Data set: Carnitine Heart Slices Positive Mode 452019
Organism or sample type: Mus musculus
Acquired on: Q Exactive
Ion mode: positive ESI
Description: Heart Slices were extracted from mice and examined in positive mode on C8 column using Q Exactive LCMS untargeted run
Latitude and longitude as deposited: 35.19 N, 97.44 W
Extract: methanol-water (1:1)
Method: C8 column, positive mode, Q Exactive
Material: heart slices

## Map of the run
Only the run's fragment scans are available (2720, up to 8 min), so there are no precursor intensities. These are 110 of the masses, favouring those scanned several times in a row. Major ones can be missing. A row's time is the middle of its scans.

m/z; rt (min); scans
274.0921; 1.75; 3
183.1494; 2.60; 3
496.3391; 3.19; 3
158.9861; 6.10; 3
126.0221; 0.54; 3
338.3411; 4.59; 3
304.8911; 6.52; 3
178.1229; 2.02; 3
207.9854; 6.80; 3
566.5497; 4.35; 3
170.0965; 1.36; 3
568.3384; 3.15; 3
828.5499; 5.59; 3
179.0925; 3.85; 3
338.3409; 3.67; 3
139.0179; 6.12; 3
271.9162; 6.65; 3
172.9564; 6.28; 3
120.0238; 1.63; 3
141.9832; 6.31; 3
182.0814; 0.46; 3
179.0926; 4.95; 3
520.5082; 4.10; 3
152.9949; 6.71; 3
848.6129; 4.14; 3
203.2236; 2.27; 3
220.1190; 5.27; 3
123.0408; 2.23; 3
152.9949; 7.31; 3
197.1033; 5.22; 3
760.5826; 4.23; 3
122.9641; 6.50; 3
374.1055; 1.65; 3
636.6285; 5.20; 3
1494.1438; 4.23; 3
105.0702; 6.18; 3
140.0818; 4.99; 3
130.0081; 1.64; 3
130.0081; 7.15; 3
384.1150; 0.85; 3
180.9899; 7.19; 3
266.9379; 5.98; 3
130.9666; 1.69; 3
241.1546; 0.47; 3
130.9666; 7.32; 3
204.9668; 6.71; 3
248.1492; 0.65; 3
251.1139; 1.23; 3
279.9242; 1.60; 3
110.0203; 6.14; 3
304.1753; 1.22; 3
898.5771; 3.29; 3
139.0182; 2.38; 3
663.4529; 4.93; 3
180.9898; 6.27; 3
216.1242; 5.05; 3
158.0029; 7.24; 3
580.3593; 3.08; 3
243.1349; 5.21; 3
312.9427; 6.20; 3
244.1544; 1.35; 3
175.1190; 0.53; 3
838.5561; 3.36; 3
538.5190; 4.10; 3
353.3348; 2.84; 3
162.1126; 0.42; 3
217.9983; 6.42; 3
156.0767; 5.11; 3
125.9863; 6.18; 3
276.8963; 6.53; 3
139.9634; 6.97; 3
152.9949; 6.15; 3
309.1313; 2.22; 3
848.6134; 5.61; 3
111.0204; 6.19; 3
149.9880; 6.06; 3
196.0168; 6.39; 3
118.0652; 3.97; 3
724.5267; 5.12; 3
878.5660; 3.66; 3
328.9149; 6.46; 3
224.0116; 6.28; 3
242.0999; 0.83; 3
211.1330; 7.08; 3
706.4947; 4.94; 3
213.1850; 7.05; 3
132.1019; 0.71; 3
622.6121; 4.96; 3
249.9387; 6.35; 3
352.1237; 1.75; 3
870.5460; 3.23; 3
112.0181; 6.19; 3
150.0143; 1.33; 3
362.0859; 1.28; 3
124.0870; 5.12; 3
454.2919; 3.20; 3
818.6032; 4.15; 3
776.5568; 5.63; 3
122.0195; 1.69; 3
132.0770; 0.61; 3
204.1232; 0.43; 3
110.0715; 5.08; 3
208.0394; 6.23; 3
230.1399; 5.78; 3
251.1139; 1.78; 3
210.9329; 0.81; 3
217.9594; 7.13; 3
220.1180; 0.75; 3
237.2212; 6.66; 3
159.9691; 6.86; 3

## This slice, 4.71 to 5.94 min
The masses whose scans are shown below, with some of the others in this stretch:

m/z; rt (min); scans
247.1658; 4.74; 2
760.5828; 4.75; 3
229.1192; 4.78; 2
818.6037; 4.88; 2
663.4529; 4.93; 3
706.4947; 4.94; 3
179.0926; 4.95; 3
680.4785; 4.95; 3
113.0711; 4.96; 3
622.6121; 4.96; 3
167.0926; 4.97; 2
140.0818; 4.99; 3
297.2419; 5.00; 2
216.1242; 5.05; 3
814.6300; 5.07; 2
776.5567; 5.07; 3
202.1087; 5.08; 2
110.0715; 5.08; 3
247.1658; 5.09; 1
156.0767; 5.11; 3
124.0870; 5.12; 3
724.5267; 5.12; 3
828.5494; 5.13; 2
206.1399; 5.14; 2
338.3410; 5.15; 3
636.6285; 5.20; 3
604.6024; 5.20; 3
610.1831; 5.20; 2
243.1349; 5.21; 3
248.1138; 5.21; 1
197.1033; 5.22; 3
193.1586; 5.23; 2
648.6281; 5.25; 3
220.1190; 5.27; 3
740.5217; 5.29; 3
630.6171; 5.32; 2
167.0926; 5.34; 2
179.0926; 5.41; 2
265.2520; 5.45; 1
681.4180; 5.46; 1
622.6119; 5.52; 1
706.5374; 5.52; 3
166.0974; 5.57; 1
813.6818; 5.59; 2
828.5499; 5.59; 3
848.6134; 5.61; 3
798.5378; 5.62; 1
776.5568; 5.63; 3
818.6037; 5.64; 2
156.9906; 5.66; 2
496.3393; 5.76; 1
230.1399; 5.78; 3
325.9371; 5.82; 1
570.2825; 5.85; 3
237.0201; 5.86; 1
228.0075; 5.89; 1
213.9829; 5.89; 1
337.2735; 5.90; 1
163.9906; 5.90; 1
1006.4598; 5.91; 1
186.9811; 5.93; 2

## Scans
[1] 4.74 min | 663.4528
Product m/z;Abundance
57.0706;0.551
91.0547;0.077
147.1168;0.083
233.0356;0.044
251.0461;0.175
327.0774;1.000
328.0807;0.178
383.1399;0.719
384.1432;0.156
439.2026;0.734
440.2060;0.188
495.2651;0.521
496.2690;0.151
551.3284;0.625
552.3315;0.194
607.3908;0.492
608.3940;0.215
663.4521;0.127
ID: Low-mass fragments fit 147.1168 C11H15+, 91.0547 C7H7+, 57.0706 C4H9+. No formula scored well. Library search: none.

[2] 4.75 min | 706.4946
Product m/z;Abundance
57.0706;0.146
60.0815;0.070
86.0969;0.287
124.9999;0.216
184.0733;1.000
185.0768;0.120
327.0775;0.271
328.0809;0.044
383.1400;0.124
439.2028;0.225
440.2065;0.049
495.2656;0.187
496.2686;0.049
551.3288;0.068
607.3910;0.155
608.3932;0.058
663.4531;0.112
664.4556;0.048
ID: Low-mass fragments fit 86.0969 C5H12N+, 60.0815 C3H10N+, 57.0706 C4H9+. No formula scored well. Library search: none.

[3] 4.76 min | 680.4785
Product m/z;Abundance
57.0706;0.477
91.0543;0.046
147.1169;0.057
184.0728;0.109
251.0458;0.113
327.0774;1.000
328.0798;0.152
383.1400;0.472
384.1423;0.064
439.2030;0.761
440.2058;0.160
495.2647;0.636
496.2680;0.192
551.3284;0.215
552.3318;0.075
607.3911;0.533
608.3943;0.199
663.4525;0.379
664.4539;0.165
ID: Ion formula probably C42H67NO4P+.

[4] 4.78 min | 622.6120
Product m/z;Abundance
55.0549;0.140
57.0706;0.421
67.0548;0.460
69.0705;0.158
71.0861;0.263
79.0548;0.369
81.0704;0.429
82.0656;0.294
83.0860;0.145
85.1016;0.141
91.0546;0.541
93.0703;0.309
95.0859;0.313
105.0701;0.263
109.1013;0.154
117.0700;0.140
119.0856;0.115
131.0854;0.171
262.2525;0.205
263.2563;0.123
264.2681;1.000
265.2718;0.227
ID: ceramide; Cer 18:1;O2/22:0; C40H79NO3; [M+H]+.
Peaks: 262.2525 = C18H32N+ | 131.0854 = C10H11+ | 119.0856 = C9H11+ | 117.0700 = C9H9+ | 109.1013 = C8H13+ | 105.0701 = C8H9+ | 95.0859 = C7H11+ | 93.0703 = C7H9+ | 91.0546 = C7H7+ | 85.1016 = C6H13+ | 83.0860 = C6H11+ | 82.0656 = C5H8N+ | 81.0704 = C6H9+ | 79.0548 = C6H7+ | 71.0861 = C5H11+ | 69.0705 = C5H9+ | 67.0548 = C5H7+ | 57.0706 = C4H9+ | 55.0549 = C4H7+

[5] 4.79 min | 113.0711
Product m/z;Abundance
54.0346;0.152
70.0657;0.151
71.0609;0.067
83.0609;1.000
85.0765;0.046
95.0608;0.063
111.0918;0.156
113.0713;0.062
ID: C5H9N2O+; most likely C5H8N2O as [M+H]+. No structure assigned. Confidence 0.75.
Peaks: 113.0713 = precursor | 95.0608 = C5H7N2+ (loss of H2O) | 85.0765 = C4H9N2+ (loss of CO) | 83.0609 = C4H7N2+ (loss of CH2O) | 71.0609 = C3H7N2+ (loss of C2H2O) | 70.0657 = C4H8N+ (loss of HNCO) | 54.0346 = C3H4N+ (loss of C2H5NO)

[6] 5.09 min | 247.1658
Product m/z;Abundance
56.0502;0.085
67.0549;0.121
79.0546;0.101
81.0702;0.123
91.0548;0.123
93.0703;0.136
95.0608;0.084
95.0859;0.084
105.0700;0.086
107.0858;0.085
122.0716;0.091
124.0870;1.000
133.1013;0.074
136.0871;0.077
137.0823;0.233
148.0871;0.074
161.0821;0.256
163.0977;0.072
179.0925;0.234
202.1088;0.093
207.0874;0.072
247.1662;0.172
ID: Ion formula C12H19N6+; adduct and structure open. Confidence 0.92.
Peaks: 247.1662 = precursor | 202.1088 = C10H12N5+ (loss of C2H7N) | 163.0977 = C8H11N4+ (loss of C4H8N2) | 161.0821 = C8H9N4+ (loss of C4H10N2) | 148.0871 = C8H10N3+ (loss of C4H9N3) | 137.0823 = C6H9N4+ (loss of C6H10N2) | 136.0871 = C7H10N3+ (loss of C5H9N3) | 124.0870 = C6H10N3+ (loss of C6H9N3) | 122.0716 = C6H8N3+ (loss of C6H11N3) | 107.0858 = C8H11+ (loss of C4H8N6) | 105.0700 = C8H9+ (loss of C4H10N6) | 95.0859 = C7H11+ (loss of C5H8N6) | 95.0608 = C5H7N2+ (loss of C7H12N4) | 93.0703 = C7H9+ (loss of C5H10N6) | 91.0548 = C7H7+ (loss of C5H12N6) | 81.0702 = C6H9+ (loss of C6H10N6) | 79.0546 = C6H7+ (loss of C6H12N6) | 67.0549 = C5H7+ (loss of C7H12N6) | 56.0502 = C3H6N+ (loss of C9H13N5)

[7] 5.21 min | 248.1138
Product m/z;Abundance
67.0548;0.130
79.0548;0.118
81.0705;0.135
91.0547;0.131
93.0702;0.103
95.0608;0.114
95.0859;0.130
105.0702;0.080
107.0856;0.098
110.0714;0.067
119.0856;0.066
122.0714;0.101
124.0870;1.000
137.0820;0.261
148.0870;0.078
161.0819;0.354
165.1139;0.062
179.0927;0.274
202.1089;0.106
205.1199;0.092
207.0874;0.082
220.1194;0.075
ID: Losses from the precursor: CH2O2 to 202.1089. Low-mass fragments fit 165.1139 C8H13N4+, 148.0870 C8H10N3+, 124.0870 C6H10N3+, 122.0714 C6H8N3+, 110.0714 C5H8N3+, 95.0608 C5H7N2+, 81.0705 C6H9+, 79.0548 C6H7+, 67.0548 C5H7+. No formula scored well. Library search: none.

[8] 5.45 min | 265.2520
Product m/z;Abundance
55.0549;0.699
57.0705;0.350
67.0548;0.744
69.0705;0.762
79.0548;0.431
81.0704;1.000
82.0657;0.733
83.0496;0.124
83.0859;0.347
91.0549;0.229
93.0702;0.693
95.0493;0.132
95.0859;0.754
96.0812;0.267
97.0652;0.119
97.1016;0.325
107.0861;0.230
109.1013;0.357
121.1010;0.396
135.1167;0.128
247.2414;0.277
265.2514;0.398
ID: C18H33O+; most likely C18H34O2 as [M+H-H2O]+. No structure assigned. Confidence 0.89. Likely class: Fatty Acyls.
Peaks: 265.2514 = precursor | 135.1167 = C10H15+ (loss of C8H18O) | 121.1010 = C9H13+ (loss of C9H20O) | 109.1013 = C8H13+ (loss of C10H20O) | 107.0861 = C8H11+ (loss of C10H22O) | 97.1016 = C7H13+ (loss of C11H20O) | 97.0652 = C6H9O+ (loss of C12H24) | 95.0859 = C7H11+ (loss of C11H22O) | 95.0493 = C6H7O+ (loss of C12H26) | 93.0702 = C7H9+ (loss of C11H24O) | 91.0549 = C7H7+ | 83.0859 = C6H11+ (loss of C12H22O) | 83.0496 = C5H7O+ (loss of C13H26) | 81.0704 = C6H9+ (loss of C12H24O) | 79.0548 = C6H7+ (loss of C12H26O) | 69.0705 = C5H9+ (loss of C13H24O) | 67.0548 = C5H7+ (loss of C13H26O) | 57.0705 = C4H9+ | 55.0549 = C4H7+

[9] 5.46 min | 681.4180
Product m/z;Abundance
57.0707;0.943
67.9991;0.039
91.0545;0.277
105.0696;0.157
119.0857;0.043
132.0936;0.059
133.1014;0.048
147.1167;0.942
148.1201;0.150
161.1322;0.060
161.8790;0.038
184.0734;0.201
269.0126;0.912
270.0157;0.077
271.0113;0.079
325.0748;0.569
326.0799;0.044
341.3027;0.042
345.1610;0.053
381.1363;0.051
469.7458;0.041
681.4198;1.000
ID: Low-mass fragments fit 147.1167 C11H15+, 133.1014 C10H13+, 105.0696 C8H9+, 91.0545 C7H7+, 57.0707 C4H9+. No formula scored well. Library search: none.

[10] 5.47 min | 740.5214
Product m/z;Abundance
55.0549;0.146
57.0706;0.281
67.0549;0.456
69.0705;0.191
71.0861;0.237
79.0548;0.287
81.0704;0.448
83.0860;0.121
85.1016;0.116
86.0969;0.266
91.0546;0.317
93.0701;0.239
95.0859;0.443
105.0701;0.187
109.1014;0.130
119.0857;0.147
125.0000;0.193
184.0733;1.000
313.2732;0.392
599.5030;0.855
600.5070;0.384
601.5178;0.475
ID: Ion formula probably C41H75NO8P+. Confidence 0.89. Likely class: Glycerophospholipids.
Peaks: 599.5030 = C39H67O4+ (loss of C2H8NO4P) | 184.0733 = C5H15NO4P+ | 125.0000 = C2H6O4P+ | 119.0857 = C9H11+ | 109.1014 = C8H13+ | 105.0701 = C8H9+ | 95.0859 = C7H11+ | 93.0701 = C7H9+ | 91.0546 = C7H7+ | 86.0969 = C5H12N+ | 85.1016 = C6H13+ | 83.0860 = C6H11+ | 81.0704 = C6H9+ | 79.0548 = C6H7+ | 71.0861 = C5H11+ | 69.0705 = C5H9+ | 67.0549 = C5H7+ | 57.0706 = C4H9+ | 55.0549 = C4H7+

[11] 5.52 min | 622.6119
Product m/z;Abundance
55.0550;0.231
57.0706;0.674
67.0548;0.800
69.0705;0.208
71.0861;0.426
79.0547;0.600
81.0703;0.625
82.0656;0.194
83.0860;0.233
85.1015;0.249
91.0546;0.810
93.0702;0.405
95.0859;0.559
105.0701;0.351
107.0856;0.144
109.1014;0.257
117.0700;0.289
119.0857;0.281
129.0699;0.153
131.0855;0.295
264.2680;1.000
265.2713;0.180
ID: ceramide; Cer 18:1;O2/22:0; C40H79NO3; [M+H]+.
Peaks: 131.0855 = C10H11+ | 129.0699 = C10H9+ | 119.0857 = C9H11+ | 117.0700 = C9H9+ | 109.1014 = C8H13+ | 107.0856 = C8H11+ | 105.0701 = C8H9+ | 95.0859 = C7H11+ | 93.0702 = C7H9+ | 91.0546 = C7H7+ | 85.1015 = C6H13+ | 83.0860 = C6H11+ | 82.0656 = C5H8N+ | 81.0703 = C6H9+ | 79.0547 = C6H7+ | 71.0861 = C5H11+ | 69.0705 = C5H9+ | 67.0548 = C5H7+ | 57.0706 = C4H9+ | 55.0550 = C4H7+

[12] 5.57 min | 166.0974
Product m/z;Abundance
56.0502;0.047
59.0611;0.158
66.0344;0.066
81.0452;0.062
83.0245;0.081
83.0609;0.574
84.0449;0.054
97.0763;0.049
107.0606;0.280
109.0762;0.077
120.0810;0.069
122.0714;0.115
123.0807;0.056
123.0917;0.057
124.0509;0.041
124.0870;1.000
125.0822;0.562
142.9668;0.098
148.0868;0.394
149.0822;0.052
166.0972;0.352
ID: C8H12N3O+; most likely C8H11N3O as [M+H]+. No structure assigned. Confidence 0.93.
Peaks: 166.0972 = precursor | 148.0868 = C8H10N3+ (loss of H2O) | 124.0870 = C6H10N3+ (loss of C2H2O) | 124.0509 = C5H6N3O+ (loss of C3H6) | 123.0917 = C7H11N2+ (loss of HNCO) | 122.0714 = C6H8N3+ (loss of C2H4O) | 109.0762 = C6H9N2+ (loss of C2H3NO) | 107.0606 = C6H7N2+ (loss of C2H5NO) | 97.0763 = C5H9N2+ (loss of C3H3NO) | 84.0449 = C4H6NO+ (loss of C4H6N2) | 83.0609 = C4H7N2+ (loss of C4H5NO) | 83.0245 = C3H3N2O+ (loss of C5H9N) | 81.0452 = C4H5N2+ (loss of C4H7NO) | 66.0344 = C4H4N+ (loss of C4H8N2O) | 59.0611 = C2H7N2+ (loss of C6H5NO) | 56.0502 = C3H6N+ (loss of C5H6N2O)

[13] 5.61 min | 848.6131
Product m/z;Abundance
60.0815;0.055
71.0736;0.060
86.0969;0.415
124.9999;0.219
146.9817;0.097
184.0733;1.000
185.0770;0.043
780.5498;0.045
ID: C49H87NO8P+; most likely C49H86NO8P as [M+H]+. No structure assigned. Confidence 0.98. Likely class: Glycerophospholipids.
Peaks: 184.0733 = C5H15NO4P+ | 124.9999 = C2H6O4P+ | 86.0969 = C5H12N+ | 60.0815 = C3H10N+

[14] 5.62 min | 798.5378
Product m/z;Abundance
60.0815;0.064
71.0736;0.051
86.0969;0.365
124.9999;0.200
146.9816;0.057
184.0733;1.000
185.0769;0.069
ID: Ion formula probably C45H78NNaO7P+. Confidence 0.89. Likely class: Glycerophospholipids. Another ion of the same compound would help confirm this.
Peaks: 146.9816 = C2H5NaO4P+ | 86.0969 = C5H12N+ | 60.0815 = C3H10N+

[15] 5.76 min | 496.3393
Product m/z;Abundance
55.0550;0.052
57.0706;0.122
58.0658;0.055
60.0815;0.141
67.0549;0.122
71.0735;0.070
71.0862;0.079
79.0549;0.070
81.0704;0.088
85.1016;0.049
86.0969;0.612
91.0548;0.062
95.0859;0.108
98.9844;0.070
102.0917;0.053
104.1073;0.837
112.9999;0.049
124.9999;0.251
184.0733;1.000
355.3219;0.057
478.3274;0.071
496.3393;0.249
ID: Ion formula C24H51NO7P+; adduct and structure open. Confidence 1.00. Likely class: Glycerophospholipids.
Peaks: 496.3393 = precursor | 355.3219 = C22H43O3+ (loss of C2H8NO4P) | 184.0733 = C5H15NO4P+ | 124.9999 = C2H6O4P+ | 112.9999 = CH6O4P+ | 104.1073 = C5H14NO+ | 102.0917 = C5H12NO+ | 98.9844 = H4O4P+ | 95.0859 = C7H11+ | 91.0548 = C7H7+ | 86.0969 = C5H12N+ | 85.1016 = C6H13+ | 81.0704 = C6H9+ | 79.0549 = C6H7+ | 71.0862 = C5H11+ | 67.0549 = C5H7+ | 60.0815 = C3H10N+ | 58.0658 = C3H8N+ | 57.0706 = C4H9+ | 55.0550 = C4H7+

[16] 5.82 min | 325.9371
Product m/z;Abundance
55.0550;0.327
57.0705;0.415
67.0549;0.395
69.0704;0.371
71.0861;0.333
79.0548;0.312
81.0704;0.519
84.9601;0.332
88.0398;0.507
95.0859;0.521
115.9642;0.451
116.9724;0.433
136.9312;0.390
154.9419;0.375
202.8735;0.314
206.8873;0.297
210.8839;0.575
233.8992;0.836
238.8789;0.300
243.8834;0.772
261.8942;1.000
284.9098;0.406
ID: Reads as inorganic or metal-containing ion. A better scan would help confirm this. Confidence 0.78.

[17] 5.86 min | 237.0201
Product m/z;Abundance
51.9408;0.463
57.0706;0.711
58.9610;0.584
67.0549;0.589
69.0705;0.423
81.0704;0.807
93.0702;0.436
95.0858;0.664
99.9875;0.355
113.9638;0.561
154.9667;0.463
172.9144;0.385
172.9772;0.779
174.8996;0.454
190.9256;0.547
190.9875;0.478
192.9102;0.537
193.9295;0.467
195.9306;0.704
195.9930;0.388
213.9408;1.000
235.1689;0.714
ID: Reads as inorganic or metal-containing ion. Confidence 0.80.

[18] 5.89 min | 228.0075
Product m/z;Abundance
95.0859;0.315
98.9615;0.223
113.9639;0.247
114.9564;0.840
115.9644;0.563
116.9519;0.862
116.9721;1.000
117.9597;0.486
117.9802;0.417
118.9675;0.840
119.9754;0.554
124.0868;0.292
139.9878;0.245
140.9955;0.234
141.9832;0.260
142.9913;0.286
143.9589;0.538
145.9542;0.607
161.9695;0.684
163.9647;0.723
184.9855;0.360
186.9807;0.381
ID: Reads as inorganic or metal-containing ion. Confidence 0.80.

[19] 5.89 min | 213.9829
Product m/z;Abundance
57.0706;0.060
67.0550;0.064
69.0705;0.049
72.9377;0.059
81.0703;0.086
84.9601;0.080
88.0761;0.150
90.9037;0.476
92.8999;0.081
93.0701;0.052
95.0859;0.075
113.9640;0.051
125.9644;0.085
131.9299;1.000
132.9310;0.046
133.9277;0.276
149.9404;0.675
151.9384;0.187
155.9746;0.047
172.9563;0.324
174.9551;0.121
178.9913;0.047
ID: Reads as inorganic or metal-containing ion. Confidence 0.80.

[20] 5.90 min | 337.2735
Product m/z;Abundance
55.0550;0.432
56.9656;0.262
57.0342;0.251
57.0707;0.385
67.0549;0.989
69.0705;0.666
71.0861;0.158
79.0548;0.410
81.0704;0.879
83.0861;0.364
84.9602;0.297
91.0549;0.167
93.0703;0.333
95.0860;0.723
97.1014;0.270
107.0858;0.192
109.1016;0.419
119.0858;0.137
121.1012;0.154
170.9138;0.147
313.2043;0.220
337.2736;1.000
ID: Tentatively the lipid MG 18:2 (C21H38O4, [M+H-H2O]+). Confidence 0.59.
Peaks: 337.2736 = precursor | 121.1012 = C9H13+ | 119.0858 = C9H11+ | 109.1016 = C8H13+ | 107.0858 = C8H11+ | 97.1014 = C7H13+ | 95.0860 = C7H11+ | 93.0703 = C7H9+ | 91.0549 = C7H7+ | 83.0861 = C6H11+ | 81.0704 = C6H9+ | 79.0548 = C6H7+ | 71.0861 = C5H11+ | 69.0705 = C5H9+ | 67.0549 = C5H7+ | 57.0707 = C4H9+ | 57.0342 = C3H5O+ | 55.0550 = C4H7+

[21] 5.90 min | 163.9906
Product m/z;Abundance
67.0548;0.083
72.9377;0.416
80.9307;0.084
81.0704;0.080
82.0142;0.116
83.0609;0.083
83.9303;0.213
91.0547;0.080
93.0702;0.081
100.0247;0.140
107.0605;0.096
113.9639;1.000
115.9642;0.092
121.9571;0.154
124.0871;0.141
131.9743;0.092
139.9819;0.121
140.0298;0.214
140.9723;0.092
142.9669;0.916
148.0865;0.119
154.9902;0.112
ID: Probably not a sample metabolite as such: iron adduct ion, FeC5H6N3+. Confidence 0.95.

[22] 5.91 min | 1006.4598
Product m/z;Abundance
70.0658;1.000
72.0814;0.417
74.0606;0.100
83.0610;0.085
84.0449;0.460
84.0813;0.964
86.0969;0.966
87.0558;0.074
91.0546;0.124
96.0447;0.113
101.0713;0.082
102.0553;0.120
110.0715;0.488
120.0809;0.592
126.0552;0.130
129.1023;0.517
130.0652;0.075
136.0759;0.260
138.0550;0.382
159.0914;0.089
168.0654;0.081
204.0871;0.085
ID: Low-mass fragments fit 159.0914 C10H11N2+, 136.0759 C8H10NO+, 130.0652 C9H8N+, 129.1023 C6H13N2O+, 126.0552 C6H8NO2+, 120.0809 C8H10N+, 110.0715 C5H8N3+, 102.0553 C4H8NO2+, 101.0713 C4H9N2O+, 96.0447 C5H6NO+, 91.0546 C7H7+, 87.0558 C3H7N2O+, 86.0969 C5H12N+, 84.0813 C5H10N+, 84.0449 C4H6NO+, 83.0610 C4H7N2+, 74.0606 C3H8NO+, 72.0814 C4H10N+, 70.0658 C4H8N+. No formula scored well. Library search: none.

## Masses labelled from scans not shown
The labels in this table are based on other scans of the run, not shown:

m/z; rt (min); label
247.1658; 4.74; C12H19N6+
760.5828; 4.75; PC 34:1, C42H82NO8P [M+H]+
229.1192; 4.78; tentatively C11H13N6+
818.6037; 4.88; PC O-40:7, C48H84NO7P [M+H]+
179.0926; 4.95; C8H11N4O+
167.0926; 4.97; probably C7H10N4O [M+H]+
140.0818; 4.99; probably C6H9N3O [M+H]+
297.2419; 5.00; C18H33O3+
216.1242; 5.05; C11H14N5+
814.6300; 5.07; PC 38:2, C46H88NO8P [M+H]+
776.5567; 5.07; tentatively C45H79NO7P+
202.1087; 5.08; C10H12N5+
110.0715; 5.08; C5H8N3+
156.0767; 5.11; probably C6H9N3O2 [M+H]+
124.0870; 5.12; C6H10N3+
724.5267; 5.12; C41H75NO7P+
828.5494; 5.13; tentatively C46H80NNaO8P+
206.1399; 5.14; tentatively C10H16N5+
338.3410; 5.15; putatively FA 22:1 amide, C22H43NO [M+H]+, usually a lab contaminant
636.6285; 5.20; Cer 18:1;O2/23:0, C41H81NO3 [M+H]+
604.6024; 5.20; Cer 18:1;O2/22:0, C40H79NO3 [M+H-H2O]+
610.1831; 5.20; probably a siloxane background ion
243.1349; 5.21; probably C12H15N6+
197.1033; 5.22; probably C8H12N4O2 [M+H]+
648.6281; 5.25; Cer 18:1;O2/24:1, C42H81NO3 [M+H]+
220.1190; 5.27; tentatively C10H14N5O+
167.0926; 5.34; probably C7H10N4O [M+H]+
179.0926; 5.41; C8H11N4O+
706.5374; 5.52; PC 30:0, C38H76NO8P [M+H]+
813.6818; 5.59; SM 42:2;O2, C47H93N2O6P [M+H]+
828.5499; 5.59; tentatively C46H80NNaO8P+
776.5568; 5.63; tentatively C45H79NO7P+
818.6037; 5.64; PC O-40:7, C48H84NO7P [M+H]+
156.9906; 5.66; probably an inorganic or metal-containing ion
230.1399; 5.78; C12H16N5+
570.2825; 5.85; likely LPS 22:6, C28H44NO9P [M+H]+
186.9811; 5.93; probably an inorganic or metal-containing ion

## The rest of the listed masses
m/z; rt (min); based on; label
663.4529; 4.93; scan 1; unknown
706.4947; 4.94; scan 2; unknown
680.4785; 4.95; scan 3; tentatively C42H67NO4P+
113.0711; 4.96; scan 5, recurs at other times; probably C5H8N2O [M+H]+ (perhaps background, or a peak's tail)
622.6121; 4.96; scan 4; Cer 18:1;O2/22:0, C40H79NO3 [M+H]+
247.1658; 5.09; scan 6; C12H19N6+
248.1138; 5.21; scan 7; unknown
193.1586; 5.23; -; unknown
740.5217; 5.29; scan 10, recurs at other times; tentatively C41H75NO8P+ (perhaps background, or a peak's tail)
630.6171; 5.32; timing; probably [M+H-H2O]+ of the molecule that gives 648.6281 (Cer 18:1;O2/24:1)
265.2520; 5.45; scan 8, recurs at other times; probably C18H34O2 [M+H-H2O]+ (perhaps background, or a peak's tail)
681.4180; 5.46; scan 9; unknown
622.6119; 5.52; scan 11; Cer 18:1;O2/22:0, C40H79NO3 [M+H]+
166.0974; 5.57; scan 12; probably C8H11N3O [M+H]+
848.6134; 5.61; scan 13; probably C49H86NO8P [M+H]+
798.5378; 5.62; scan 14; tentatively C45H78NNaO7P+
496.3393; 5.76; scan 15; C24H51NO7P+
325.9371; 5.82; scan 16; probably an inorganic or metal-containing ion
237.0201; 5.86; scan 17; probably an inorganic or metal-containing ion
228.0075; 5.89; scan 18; probably an inorganic or metal-containing ion
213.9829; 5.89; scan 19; probably an inorganic or metal-containing ion
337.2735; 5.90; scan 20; tentatively MG 18:2, C21H38O4 [M+H-H2O]+
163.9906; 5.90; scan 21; probably an iron adduct ion
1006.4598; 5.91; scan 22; unknown

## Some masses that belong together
- At 5.25 min, 2 masses probably come from one molecule, Cer 18:1;O2/24:1 (C42H81NO3): 648.6281 [M+H]+ and 630.6171 [M+H-H2O]+.